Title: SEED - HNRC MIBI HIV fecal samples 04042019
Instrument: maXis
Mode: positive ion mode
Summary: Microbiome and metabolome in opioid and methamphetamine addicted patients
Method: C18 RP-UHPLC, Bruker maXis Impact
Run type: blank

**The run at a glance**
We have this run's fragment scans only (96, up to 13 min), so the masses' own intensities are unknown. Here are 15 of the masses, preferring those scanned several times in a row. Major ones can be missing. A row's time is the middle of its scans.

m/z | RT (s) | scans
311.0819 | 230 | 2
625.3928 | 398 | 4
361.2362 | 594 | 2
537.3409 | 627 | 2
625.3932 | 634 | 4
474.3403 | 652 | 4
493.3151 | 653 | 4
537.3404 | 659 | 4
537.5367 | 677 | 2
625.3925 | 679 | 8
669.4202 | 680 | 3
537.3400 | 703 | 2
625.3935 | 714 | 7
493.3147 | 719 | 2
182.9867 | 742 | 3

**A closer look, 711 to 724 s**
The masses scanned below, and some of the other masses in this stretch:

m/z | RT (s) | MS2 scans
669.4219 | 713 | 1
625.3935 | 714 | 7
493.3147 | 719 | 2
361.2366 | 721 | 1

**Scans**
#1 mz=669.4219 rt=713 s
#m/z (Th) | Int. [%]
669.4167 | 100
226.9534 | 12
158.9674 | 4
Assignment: Ion formula probably C34H62NaO11+. Another ion of the same compound would help confirm this.

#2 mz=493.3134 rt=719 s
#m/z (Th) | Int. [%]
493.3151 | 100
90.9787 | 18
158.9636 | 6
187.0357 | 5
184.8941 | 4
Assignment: [M+Na]+ of C26H46O7; best candidate, uncertain: CC(C)(C)CC(C)(C)c1ccc(OCCOCCOCCOCCOCCOCCO)cc1. Estimated probability 0.59. Likely class: Benzene and substituted derivatives. Another ion of the same compound would help confirm this.
Peak assignments: 90.9787 = C3NaO2+ | 493.3151 = C26H46NaO7+ (precursor)

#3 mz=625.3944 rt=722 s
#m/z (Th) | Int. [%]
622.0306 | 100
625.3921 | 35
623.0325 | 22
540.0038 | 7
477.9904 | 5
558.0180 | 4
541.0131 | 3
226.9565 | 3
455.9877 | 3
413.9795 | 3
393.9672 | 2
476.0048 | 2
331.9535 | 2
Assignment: Composition C32H58NaO10+; not identified further. Another ion of the same compound would help confirm this. Some main peaks are unassigned, so the spectrum may be mixed.

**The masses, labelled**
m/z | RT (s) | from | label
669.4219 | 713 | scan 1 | tentatively C34H62NaO11+
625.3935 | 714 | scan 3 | probably C32H58NaO10+ (the spectrum may be mixed)
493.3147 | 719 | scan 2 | tentatively CC(C)(C)CC(C)(C)c1ccc(OCCOCCOCCOCCOCCOCCO)cc1, C26H46O7 [M+Na]+, usually a lab contaminant
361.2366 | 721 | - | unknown